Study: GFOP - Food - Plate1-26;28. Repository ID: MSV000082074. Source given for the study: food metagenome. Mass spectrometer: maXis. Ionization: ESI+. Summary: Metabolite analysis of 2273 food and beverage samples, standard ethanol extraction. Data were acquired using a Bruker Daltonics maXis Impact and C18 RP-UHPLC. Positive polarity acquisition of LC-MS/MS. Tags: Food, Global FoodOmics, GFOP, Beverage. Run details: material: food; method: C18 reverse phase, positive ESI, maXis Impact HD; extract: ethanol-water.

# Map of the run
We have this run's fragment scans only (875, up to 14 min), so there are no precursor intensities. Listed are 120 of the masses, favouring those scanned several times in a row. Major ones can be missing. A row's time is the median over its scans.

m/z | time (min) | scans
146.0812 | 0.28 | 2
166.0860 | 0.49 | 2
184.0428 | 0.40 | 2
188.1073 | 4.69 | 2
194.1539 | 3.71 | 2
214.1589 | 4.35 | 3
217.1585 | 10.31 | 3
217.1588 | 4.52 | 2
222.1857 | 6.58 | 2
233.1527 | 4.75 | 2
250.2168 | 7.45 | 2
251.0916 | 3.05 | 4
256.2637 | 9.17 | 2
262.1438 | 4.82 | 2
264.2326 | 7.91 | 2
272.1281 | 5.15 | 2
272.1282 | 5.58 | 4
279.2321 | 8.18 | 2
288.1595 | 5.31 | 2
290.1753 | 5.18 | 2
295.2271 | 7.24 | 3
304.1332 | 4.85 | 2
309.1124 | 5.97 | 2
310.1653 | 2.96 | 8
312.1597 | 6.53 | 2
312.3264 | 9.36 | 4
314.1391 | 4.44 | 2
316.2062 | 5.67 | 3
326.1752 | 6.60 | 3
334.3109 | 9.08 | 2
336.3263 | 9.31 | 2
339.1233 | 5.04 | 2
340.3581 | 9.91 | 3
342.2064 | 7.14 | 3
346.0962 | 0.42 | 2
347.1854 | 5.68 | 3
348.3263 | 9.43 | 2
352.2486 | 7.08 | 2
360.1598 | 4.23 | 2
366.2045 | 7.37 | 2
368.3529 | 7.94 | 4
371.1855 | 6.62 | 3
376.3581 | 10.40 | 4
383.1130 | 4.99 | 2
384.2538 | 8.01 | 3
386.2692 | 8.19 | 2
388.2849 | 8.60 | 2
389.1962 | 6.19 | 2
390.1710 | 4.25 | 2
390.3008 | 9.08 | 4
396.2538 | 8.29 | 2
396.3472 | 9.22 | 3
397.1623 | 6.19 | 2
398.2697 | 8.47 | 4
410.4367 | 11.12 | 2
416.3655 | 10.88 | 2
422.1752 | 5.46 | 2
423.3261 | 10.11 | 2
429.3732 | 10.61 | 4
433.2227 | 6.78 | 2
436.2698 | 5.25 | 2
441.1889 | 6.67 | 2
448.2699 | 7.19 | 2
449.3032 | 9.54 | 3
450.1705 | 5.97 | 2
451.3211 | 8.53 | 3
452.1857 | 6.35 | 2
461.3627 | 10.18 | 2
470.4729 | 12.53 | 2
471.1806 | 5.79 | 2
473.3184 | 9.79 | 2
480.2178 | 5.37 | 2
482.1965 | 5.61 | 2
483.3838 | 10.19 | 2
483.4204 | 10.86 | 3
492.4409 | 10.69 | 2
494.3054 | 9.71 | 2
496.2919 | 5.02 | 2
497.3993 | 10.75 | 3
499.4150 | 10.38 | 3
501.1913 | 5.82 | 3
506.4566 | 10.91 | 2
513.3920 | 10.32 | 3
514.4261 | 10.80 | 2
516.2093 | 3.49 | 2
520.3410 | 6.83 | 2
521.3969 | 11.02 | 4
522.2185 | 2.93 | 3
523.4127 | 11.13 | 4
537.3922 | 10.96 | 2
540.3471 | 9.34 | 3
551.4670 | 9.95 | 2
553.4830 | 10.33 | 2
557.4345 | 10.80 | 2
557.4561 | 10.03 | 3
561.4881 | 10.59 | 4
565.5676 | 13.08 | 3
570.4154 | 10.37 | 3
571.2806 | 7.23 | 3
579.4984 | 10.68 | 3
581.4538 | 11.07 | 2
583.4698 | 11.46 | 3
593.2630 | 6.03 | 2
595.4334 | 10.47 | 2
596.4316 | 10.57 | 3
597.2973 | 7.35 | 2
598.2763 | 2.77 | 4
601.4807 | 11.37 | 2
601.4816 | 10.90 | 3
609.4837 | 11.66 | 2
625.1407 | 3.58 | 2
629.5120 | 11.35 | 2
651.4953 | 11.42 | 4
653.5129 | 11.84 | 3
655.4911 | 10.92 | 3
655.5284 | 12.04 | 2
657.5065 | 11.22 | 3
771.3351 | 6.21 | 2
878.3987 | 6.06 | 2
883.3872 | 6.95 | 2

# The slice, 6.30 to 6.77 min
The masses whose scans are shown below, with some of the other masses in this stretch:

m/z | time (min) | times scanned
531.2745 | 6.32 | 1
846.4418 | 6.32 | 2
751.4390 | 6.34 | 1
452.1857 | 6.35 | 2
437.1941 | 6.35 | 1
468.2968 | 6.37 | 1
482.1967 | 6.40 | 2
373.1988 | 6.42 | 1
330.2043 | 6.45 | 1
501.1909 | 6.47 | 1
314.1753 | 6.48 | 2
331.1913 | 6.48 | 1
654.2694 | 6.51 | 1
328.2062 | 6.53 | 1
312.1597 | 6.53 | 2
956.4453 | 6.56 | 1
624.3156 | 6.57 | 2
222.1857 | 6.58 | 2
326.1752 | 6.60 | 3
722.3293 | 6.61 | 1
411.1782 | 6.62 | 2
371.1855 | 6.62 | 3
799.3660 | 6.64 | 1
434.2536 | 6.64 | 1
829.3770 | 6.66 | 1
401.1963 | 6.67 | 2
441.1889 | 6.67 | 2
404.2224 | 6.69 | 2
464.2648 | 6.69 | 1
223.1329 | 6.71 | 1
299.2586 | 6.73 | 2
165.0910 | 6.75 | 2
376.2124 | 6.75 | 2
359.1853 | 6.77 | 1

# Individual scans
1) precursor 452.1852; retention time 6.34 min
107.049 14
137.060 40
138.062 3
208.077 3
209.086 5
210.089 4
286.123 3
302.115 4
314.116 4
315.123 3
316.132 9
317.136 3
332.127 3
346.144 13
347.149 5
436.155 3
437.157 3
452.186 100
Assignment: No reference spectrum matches. Tentative formulas, best first: C21H30N3O6S+, score 0.33.

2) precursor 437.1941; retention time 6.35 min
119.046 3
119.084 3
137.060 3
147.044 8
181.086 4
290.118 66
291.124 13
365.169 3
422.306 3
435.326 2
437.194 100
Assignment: Tentative composition C26H29O6+. This scan alone may not settle the call.

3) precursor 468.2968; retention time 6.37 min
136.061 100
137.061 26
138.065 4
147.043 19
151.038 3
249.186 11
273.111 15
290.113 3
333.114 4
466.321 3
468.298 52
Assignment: Tentative composition C26H38N5O3+. (p = 0.76).
Possible structures for C26H37N5O3 [M+H]+ (probability): CCCCCCCCCC(CC(=O)CCc1ccc(O)c(OC)c1)n1cnc2c(N)ncnc21, p=0.20 | none of these, p=0.80
Assigned peaks: m/z 468.298 C26H38N5O3+ precursor | m/z 273.111 C14H15N3O3+• | m/z 147.043 C7H5N3O+• | m/z 136.061 C5H6N5+

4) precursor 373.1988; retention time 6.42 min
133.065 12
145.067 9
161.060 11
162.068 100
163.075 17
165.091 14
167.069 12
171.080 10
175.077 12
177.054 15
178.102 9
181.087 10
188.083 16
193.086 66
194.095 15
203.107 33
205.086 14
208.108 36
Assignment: Tentative composition C20H30NaO5+. (p = 0.67).
Assigned peaks: m/z 205.086 C12H13O3+ | m/z 203.107 C13H15O2+ | m/z 194.095 C11H14O3+• | m/z 193.086 C11H13O3+ | m/z 188.083 C12H12O2+• | m/z 181.087 C10H13O3+ | m/z 177.054 C10H9O3+ | m/z 171.080 C12H11O+ | m/z 167.069 C9H11O3+ | m/z 165.091 C10H13O2+ | m/z 163.075 C10H11O2+ | m/z 162.068 C10H10O2+• | m/z 161.060 C10H9O2+ | m/z 133.065 C9H9O+

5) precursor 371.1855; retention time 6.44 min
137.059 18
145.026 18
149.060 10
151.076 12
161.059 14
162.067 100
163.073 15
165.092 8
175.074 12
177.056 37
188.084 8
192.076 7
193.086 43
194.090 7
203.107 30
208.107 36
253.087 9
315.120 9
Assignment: [M+H-H2O]+ of C22H28O6; best candidate, uncertain: C=CCc1cc(OC)c(OC(C)C(O)c2ccc(OC)c(OC)c2)c(OC)c1. This scan alone may not settle the call. (p = 0.51).
Possible structures for C22H28O6 [M+H-H2O]+ (probability): C=CCc1cc(OC)c(OC(C)C(O)c2ccc(OC)c(OC)c2)c(OC)c1, p=0.51 | C=CCc1cc(OC)c(OC(C)C(OC)c2ccc(O)c(OC)c2)c(OC)c1, p=0.10 | none of these, p=0.39
Assigned peaks: m/z 203.107 C13H15O2+ | m/z 193.086 C11H13O3+ | m/z 175.074 C11H11O2+ | m/z 162.067 C10H10O2+• | m/z 149.060 C9H9O2+ | m/z 137.059 C8H9O2+

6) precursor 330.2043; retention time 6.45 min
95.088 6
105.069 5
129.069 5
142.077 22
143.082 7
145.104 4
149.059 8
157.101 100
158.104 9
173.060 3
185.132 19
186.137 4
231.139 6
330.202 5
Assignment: [M+Na]+ of C18H29NO3; best candidate, uncertain: Dihydrocapsaicin, COc1cc(CNC(=O)CCCCCCC(C)C)ccc1O. This scan alone may not settle the call. (p = 0.55).
Possible structures for C18H29NO3 [M+Na]+ (probability): Dihydrocapsaicin, COc1cc(CNC(=O)CCCCCCC(C)C)ccc1O, p=0.55 | n-vanillyldecanamide, CCCCCCCCCC(=O)NCc1ccc(O)c(OC)c1, p=0.10 | N-[(4-hydroxy-3-methoxyphenyl)methyl]-7-methylnonanamide, CCC(C)CCCCCC(=O)NCc1ccc(O)c(OC)c1, p=0.03 | none of these, p=0.32
Assigned peaks: m/z 330.202 C18H29NNaO3+ precursor | m/z 231.139 C15H19O2+ | m/z 185.132 C14H17+ | m/z 157.101 C12H13+ | m/z 149.059 C9H9O2+ | m/z 142.077 C11H10+• | m/z 105.069 C8H9+

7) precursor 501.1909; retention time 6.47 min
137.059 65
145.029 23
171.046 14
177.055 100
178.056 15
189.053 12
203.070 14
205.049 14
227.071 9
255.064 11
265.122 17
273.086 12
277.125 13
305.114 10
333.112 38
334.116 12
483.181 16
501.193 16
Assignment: Ion C30H29O7+, likely [M+H]+ of C30H28O7; structure open. (p = 0.95).
Assigned peaks: m/z 501.193 C30H29O7+ precursor | m/z 483.181 C30H27O6+ (loss of H2O) | m/z 333.112 C21H17O4+ | m/z 265.122 C18H17O2+ | m/z 227.071 C14H11O3+ | m/z 205.049 C11H9O4+ | m/z 203.070 C12H11O3+ | m/z 177.055 C10H9O3+ | m/z 145.029 C9H5O2+ | m/z 137.059 C8H9O2+

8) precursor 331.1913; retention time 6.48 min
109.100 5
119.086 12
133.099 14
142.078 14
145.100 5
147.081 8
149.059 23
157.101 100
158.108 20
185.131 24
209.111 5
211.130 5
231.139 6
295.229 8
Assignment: Tentative composition C20H27O4+. (p = 0.81).
Assigned peaks: m/z 157.101 C12H13+ | m/z 149.059 C9H9O2+ | m/z 147.081 C10H11O+ | m/z 145.100 C11H13+ | m/z 142.078 C11H10+• | m/z 119.086 C9H11+ | m/z 109.100 C8H13+

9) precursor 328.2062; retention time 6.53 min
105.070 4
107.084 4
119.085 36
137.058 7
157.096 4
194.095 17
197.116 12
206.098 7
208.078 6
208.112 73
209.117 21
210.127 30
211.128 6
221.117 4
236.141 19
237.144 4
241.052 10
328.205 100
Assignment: Tentative composition C24H26N+. (p = 0.54).
Assigned peaks: m/z 328.205 C24H26N+ precursor | m/z 210.127 C15H16N+ | m/z 208.112 C15H14N+ | m/z 119.085 C9H11+ | m/z 105.070 C8H9+

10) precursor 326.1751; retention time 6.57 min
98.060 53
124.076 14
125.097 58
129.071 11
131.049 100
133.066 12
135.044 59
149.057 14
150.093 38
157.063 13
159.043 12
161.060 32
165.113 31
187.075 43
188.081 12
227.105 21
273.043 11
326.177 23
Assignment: [M+H]+ of C20H23NO3; best candidate, uncertain: O=C(C=CC=CCCC=Cc1ccc2c(c1)OCO2)N1CCCC1. (p = 0.50).
Possible structures for C20H23NO3 [M+H]+ (probability): O=C(C=CC=CCCC=Cc1ccc2c(c1)OCO2)N1CCCC1, p=0.50 | none of these, p=0.50
Assigned peaks: m/z 326.177 C20H24NO3+ precursor | m/z 187.075 C12H11O2+ | m/z 161.060 C10H9O2+ | m/z 159.043 C10H7O2+ | m/z 135.044 C8H7O2+ | m/z 131.049 C9H7O+ | m/z 129.071 C10H9+ | m/z 125.097 C8H13O+ | m/z 124.076 C7H10NO+ | m/z 98.060 C5H8NO+

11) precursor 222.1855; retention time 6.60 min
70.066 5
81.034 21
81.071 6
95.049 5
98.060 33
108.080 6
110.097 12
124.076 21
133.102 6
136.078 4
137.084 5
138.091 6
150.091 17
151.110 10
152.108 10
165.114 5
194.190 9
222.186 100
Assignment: Probably FA 10:2 amide of pyrrolidine, C14H23NO, as [M+H]+. (p = 0.81).
Assigned peaks: m/z 222.186 C14H24NO+ precursor | m/z 194.190 C13H24N+ (loss of CO) | m/z 165.114 C10H15NO+• | m/z 150.091 C9H12NO+ (loss of C5H12) | m/z 138.091 C8H12NO+ (loss of C6H12) | m/z 137.084 C8H11NO+• | m/z 133.102 C10H13+ (loss of C4H11NO) | m/z 124.076 C7H10NO+ (loss of C7H14) | m/z 110.097 C7H12N+ | m/z 108.080 C7H10N+ | m/z 98.060 C5H8NO+ | m/z 95.049 C6H7O+ | m/z 81.034 C5H5O+ | m/z 70.066 C4H8N+

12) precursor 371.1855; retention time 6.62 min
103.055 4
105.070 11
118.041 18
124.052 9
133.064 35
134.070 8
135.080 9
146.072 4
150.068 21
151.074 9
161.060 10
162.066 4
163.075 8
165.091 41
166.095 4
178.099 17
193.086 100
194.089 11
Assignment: [M+H-H2O]+ of C22H28O6; best candidate, uncertain: C=CCc1cc(OC)c(OC(C)C(O)c2ccc(OC)c(OC)c2)c(OC)c1. (p = 0.56).
Possible structures for C22H28O6 [M+H-H2O]+ (probability): C=CCc1cc(OC)c(OC(C)C(O)c2ccc(OC)c(OC)c2)c(OC)c1, p=0.56 | C=CCc1cc(OC)c(OC(C)C(OC)c2ccc(O)c(OC)c2)c(OC)c1, p=0.11 | none of these, p=0.33
Assigned peaks: m/z 193.086 C11H13O3+ | m/z 178.099 C11H14O2+• | m/z 165.091 C10H13O2+ | m/z 163.075 C10H11O2+ | m/z 161.060 C10H9O2+ | m/z 150.068 C9H10O2+• | m/z 135.080 C9H11O+ | m/z 133.064 C9H9O+ | m/z 118.041 C8H6O+• | m/z 105.070 C8H9+

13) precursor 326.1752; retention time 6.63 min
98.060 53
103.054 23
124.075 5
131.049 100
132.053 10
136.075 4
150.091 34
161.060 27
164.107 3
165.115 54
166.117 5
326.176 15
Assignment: Ion formula C20H24NO3+; adduct and structure open. (p = 1.00).
Assigned peaks: m/z 326.176 C20H24NO3+ precursor | m/z 165.115 C10H15NO+• | m/z 161.060 C10H9O2+ | m/z 150.091 C9H12NO+ | m/z 136.075 C8H10NO+ | m/z 131.049 C9H7O+ | m/z 124.075 C7H10NO+ | m/z 103.054 C8H7+ | m/z 98.060 C5H8NO+

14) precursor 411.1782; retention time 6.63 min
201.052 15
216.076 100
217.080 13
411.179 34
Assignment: Ion C22H28NaO6+, likely [M+Na]+ of C22H28O6; structure open. (p = 0.97).
Assigned peaks: m/z 411.179 C22H28NaO6+ precursor | m/z 216.076 C11H13NaO3+• | m/z 201.052 C10H10NaO3+

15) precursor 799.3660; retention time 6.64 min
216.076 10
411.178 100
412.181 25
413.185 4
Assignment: Elutes with scan 5, and together they fit one molecule, C22H28O6, as [M+H-H2O]+ there and [2M+Na]+ here. That would make the ion C44H56NaO12+.
Assigned peaks: m/z 411.178 C22H28NaO6+ | m/z 216.076 C11H13NaO3+•

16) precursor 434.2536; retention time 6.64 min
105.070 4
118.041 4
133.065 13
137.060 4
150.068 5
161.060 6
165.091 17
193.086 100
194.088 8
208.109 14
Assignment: Ion C24H36NO6+, likely [M+NH4]+ of C24H32O6; structure open. (p = 0.98).
Possible structures for C24H32O6 [M+NH4]+ (probability): C=CCc1cc(OC)c(OC(C)C(OCC)c2ccc(OC)c(OC)c2)c(OC)c1 (in silico), p=0.13 | C=CCc1cc(OC)c(OC(C)C(OC(C)C)c2ccc(O)c(OC)c2)c(OC)c1, p=0.13 | none of these, p=0.74
Assigned peaks: m/z 208.109 C12H16O3+• | m/z 193.086 C11H13O3+ | m/z 165.091 C10H13O2+ | m/z 161.060 C10H9O2+ | m/z 133.065 C9H9O+

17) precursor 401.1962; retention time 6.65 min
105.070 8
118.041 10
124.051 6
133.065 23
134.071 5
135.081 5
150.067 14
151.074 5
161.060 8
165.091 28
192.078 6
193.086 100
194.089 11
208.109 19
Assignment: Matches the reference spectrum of 2-(4-Allyl-2,6-dimethoxyphenoxy)-1-(3,4,5-trimethoxyphenyl)-1-propanol. Formula C23H30O7, ion [M+H-H2O]+, structure C=CCc1cc(OC)c(OC(C)C(O)c2cc(OC)c(OC)c(OC)c2)c(OC)c1.
Assigned peaks: m/z 208.109 C12H16O3+• | m/z 193.086 C11H13O3+ (*Oc1c(OC)cc(CC=C)cc1OC) | m/z 165.091 C10H13O2+ | m/z 161.060 C10H9O2+ | m/z 150.067 C9H10O2+• | m/z 135.081 C9H11O+ | m/z 133.065 C9H9O+ | m/z 118.041 C8H6O+• | m/z 105.070 C8H9+

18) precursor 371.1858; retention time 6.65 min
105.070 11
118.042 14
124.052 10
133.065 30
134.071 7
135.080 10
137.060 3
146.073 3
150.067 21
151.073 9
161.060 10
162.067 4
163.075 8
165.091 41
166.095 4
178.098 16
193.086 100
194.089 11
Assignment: [M+H-H2O]+ of C22H28O6; best candidate, uncertain: C=CCc1cc(OC)c(OC(C)C(O)c2ccc(OC)c(OC)c2)c(OC)c1. (p = 0.56).
Possible structures for C22H28O6 [M+H-H2O]+ (probability): C=CCc1cc(OC)c(OC(C)C(O)c2ccc(OC)c(OC)c2)c(OC)c1, p=0.56 | C=CCc1cc(OC)c(OC(C)C(OC)c2ccc(O)c(OC)c2)c(OC)c1, p=0.11 | none of these, p=0.33
Assigned peaks: m/z 193.086 C11H13O3+ | m/z 178.098 C11H14O2+• | m/z 165.091 C10H13O2+ | m/z 163.075 C10H11O2+ | m/z 161.060 C10H9O2+ | m/z 150.067 C9H10O2+• | m/z 135.080 C9H11O+ | m/z 133.065 C9H9O+ | m/z 118.042 C8H6O+• | m/z 105.070 C8H9+

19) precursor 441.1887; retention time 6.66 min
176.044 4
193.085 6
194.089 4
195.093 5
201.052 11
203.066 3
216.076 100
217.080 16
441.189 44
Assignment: Putatively 2-(4-Allyl-2,6-dimethoxyphenoxy)-1-(3,4,5-trimethoxyphenyl)-1-propanol (C23H30O7, [M+Na]+): O(c1c(OC)cc(CC=C)cc1OC)C(C)C(O)c1cc(OC)c(OC)c(OC)c1.
Assigned peaks: m/z 441.189 C23H30NaO7+ precursor | m/z 216.076 C11H13NaO3+• | m/z 201.052 C10H10NaO3+

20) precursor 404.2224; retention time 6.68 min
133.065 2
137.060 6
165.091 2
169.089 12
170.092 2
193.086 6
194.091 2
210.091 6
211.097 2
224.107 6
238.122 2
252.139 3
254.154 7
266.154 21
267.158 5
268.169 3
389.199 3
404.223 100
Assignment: Ion C26H30NO3+, likely [M+H]+ of C26H29NO3; structure open. (p = 0.80).
Assigned peaks: m/z 404.223 C26H30NO3+ precursor | m/z 389.199 C25H27NO3+• | m/z 268.169 C18H22NO+ | m/z 266.154 C18H20NO+ | m/z 254.154 C17H20NO+ | m/z 252.139 C17H18NO+ | m/z 238.122 C16H16NO+ | m/z 224.107 C15H14NO+ | m/z 210.091 C14H12NO+ | m/z 193.086 C11H13O3+ | m/z 169.089 C12H11N+• | m/z 165.091 C10H13O2+ | m/z 137.060 C8H9O2+ | m/z 133.065 C9H9O+

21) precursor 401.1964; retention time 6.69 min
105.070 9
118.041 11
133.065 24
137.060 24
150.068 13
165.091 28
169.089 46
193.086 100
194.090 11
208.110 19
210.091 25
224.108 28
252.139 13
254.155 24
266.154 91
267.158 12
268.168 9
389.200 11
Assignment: Ion formula C23H29O6+; adduct and structure open.

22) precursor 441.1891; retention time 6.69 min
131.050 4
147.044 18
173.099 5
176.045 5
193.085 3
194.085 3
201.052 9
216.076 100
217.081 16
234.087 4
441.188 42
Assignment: [M+Na]+ of C23H30O7; best candidate, uncertain: C=CCc1cc(OC)c(OC(C)C(O)c2cc(OC)c(OC)c(OC)c2)c(OC)c1. (p = 0.62).
Possible structures for C23H30O7 [M+Na]+ (probability): C=CCc1cc(OC)c(OC(C)C(O)c2cc(OC)c(OC)c(OC)c2)c(OC)c1, p=0.62 | none of these, p=0.38
Assigned peaks: m/z 441.188 C23H30NaO7+ precursor | m/z 216.076 C11H13NaO3+• | m/z 201.052 C10H10NaO3+ | m/z 147.044 C9H7O2+

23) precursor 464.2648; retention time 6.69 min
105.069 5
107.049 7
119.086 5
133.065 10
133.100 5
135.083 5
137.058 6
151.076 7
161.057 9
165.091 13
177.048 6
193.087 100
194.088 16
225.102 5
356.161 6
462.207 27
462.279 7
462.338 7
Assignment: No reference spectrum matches. Formula: undetermined. Small ions: 165.091 C10H13O2+, 119.086 C9H11+, 107.049 C7H7O+.

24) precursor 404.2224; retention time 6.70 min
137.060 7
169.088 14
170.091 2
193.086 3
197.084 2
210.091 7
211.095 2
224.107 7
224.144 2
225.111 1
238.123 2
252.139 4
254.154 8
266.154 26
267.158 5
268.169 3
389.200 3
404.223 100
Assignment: Ion C26H30NO3+, likely [M+H]+ of C26H29NO3; structure open. (p = 0.81).
Assigned peaks: m/z 404.223 C26H30NO3+ precursor | m/z 389.200 C25H27NO3+• | m/z 268.169 C18H22NO+ | m/z 266.154 C18H20NO+ | m/z 254.154 C17H20NO+ | m/z 252.139 C17H18NO+ | m/z 238.123 C16H16NO+ | m/z 224.144 C16H18N+ | m/z 224.107 C15H14NO+ | m/z 210.091 C14H12NO+ | m/z 193.086 C11H13O3+ | m/z 169.088 C12H11N+• | m/z 137.060 C8H9O2+

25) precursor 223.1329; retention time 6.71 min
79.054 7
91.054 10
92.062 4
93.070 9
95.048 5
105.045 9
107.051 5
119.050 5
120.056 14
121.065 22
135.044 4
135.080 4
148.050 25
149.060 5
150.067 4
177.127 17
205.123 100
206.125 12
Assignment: Ion C13H19O3+, likely [M+H]+ of C13H18O3; structure open. (p = 0.95).
Possible structures for C13H18O3 [M+H]+ (probability): 1-(2,6-dihydroxy-4-pentylphenyl)ethanone, CCCCCc1cc(O)c(C(C)=O)c(O)c1, p=0.08 | 2-hydroxy-3-methyl-5-(3-methylbutyl)benzoic acid, Cc1cc(CCC(C)C)cc(C(=O)O)c1O, p=0.04 | 1-(2,4-dihydroxy-3-pentylphenyl)ethanone, CCCCCc1c(O)ccc(C(C)=O)c1O, p=0.03 | none of these, p=0.85
Assigned peaks: m/z 205.123 C13H17O2+ (loss of H2O) | m/z 177.127 C12H17O+ (loss of CH2O2) | m/z 149.060 C9H9O2+ (loss of C4H10O) | m/z 135.080 C9H11O+ (loss of C4H8O2) | m/z 121.065 C8H9O+ | m/z 120.056 C8H8O+• | m/z 119.050 C8H7O+ | m/z 95.048 C6H7O+ | m/z 93.070 C7H9+ | m/z 91.054 C7H7+ | m/z 79.054 C6H7+

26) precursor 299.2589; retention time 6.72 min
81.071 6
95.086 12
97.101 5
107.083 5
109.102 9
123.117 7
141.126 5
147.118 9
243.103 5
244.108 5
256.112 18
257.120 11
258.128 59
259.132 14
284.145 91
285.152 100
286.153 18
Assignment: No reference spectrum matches. Formula: undetermined. Small ions: 123.117 C9H15+, 109.102 C8H13+.

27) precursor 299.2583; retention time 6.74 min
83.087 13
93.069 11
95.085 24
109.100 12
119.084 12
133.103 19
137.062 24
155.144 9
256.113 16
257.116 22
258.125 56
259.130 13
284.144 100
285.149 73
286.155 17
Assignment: Tentative composition C18H35O3+. The call may need more than this one scan. Some main peaks are unassigned, so the spectrum may be mixed.

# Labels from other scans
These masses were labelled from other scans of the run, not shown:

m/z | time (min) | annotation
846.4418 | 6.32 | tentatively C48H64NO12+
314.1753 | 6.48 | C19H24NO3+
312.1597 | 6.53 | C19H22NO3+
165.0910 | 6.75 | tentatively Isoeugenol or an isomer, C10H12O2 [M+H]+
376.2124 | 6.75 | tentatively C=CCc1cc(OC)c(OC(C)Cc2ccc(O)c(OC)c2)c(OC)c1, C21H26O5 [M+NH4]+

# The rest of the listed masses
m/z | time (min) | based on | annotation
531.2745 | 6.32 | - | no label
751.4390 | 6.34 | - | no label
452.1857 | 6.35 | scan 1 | no label
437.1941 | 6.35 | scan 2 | tentatively C26H29O6+
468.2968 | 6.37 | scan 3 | tentatively C26H38N5O3+
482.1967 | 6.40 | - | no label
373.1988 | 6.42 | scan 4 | tentatively C20H30NaO5+
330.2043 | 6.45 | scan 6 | tentatively Dihydrocapsaicin, C18H29NO3 [M+Na]+
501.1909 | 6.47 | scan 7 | probably C30H28O7 [M+H]+
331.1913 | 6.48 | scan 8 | tentatively C20H27O4+
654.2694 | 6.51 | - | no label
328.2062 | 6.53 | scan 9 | tentatively C24H26N+
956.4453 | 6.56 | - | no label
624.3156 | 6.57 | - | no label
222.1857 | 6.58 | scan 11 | likely FA 10:2 amide of pyrrolidine, C14H23NO [M+H]+
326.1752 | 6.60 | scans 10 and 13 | tentatively O=C(C=CC=CCCC=Cc1ccc2c(c1)OCO2)N1CCCC1, C20H23NO3 [M+H]+
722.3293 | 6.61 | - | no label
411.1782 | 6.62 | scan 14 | probably C22H28O6 [M+Na]+
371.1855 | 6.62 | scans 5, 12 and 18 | tentatively C=CCc1cc(OC)c(OC(C)C(O)c2ccc(OC)c(OC)c2)c(OC)c1, C22H28O6 [M+H-H2O]+
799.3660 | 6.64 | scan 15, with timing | probably [2M+Na]+ of the molecule that gives 371.1855 (C22H28O6)
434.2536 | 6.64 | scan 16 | probably C24H32O6 [M+NH4]+
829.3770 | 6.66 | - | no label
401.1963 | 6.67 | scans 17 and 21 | putatively 2-(4-Allyl-2,6-dimethoxyphenoxy)-1-(3,4,5-trimethoxyphenyl)-1-propanol, C23H30O7 [M+H-H2O]+
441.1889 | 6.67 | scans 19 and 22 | putatively 2-(4-Allyl-2,6-dimethoxyphenoxy)-1-(3,4,5-trimethoxyphenyl)-1-propanol, C23H30O7 [M+Na]+
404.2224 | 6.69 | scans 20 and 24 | probably C26H29NO3 [M+H]+
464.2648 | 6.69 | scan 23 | no label
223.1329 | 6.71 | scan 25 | probably C13H18O3 [M+H]+
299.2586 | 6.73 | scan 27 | tentatively C18H35O3+ (the spectrum may be mixed)
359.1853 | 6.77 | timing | probably [M+H]+ of the molecule that gives 376.2124 (tentatively C=CCc1cc(OC)c(OC(C)Cc2ccc(O)c(OC)c2)c(OC)c1)

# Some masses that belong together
- At 6.62 min, 2 masses probably come from one molecule, tentatively C=CCc1cc(OC)c(OC(C)C(O)c2ccc(OC)c(OC)c2)c(OC)c1 (C22H28O6): 371.1855 [M+H-H2O]+ and 799.3660 [2M+Na]+.
- At 6.75 min, 2 masses probably come from one molecule, tentatively C=CCc1cc(OC)c(OC(C)Cc2ccc(O)c(OC)c2)c(OC)c1 (C21H26O5): 376.2124 [M+NH4]+ and 359.1853 [M+H]+.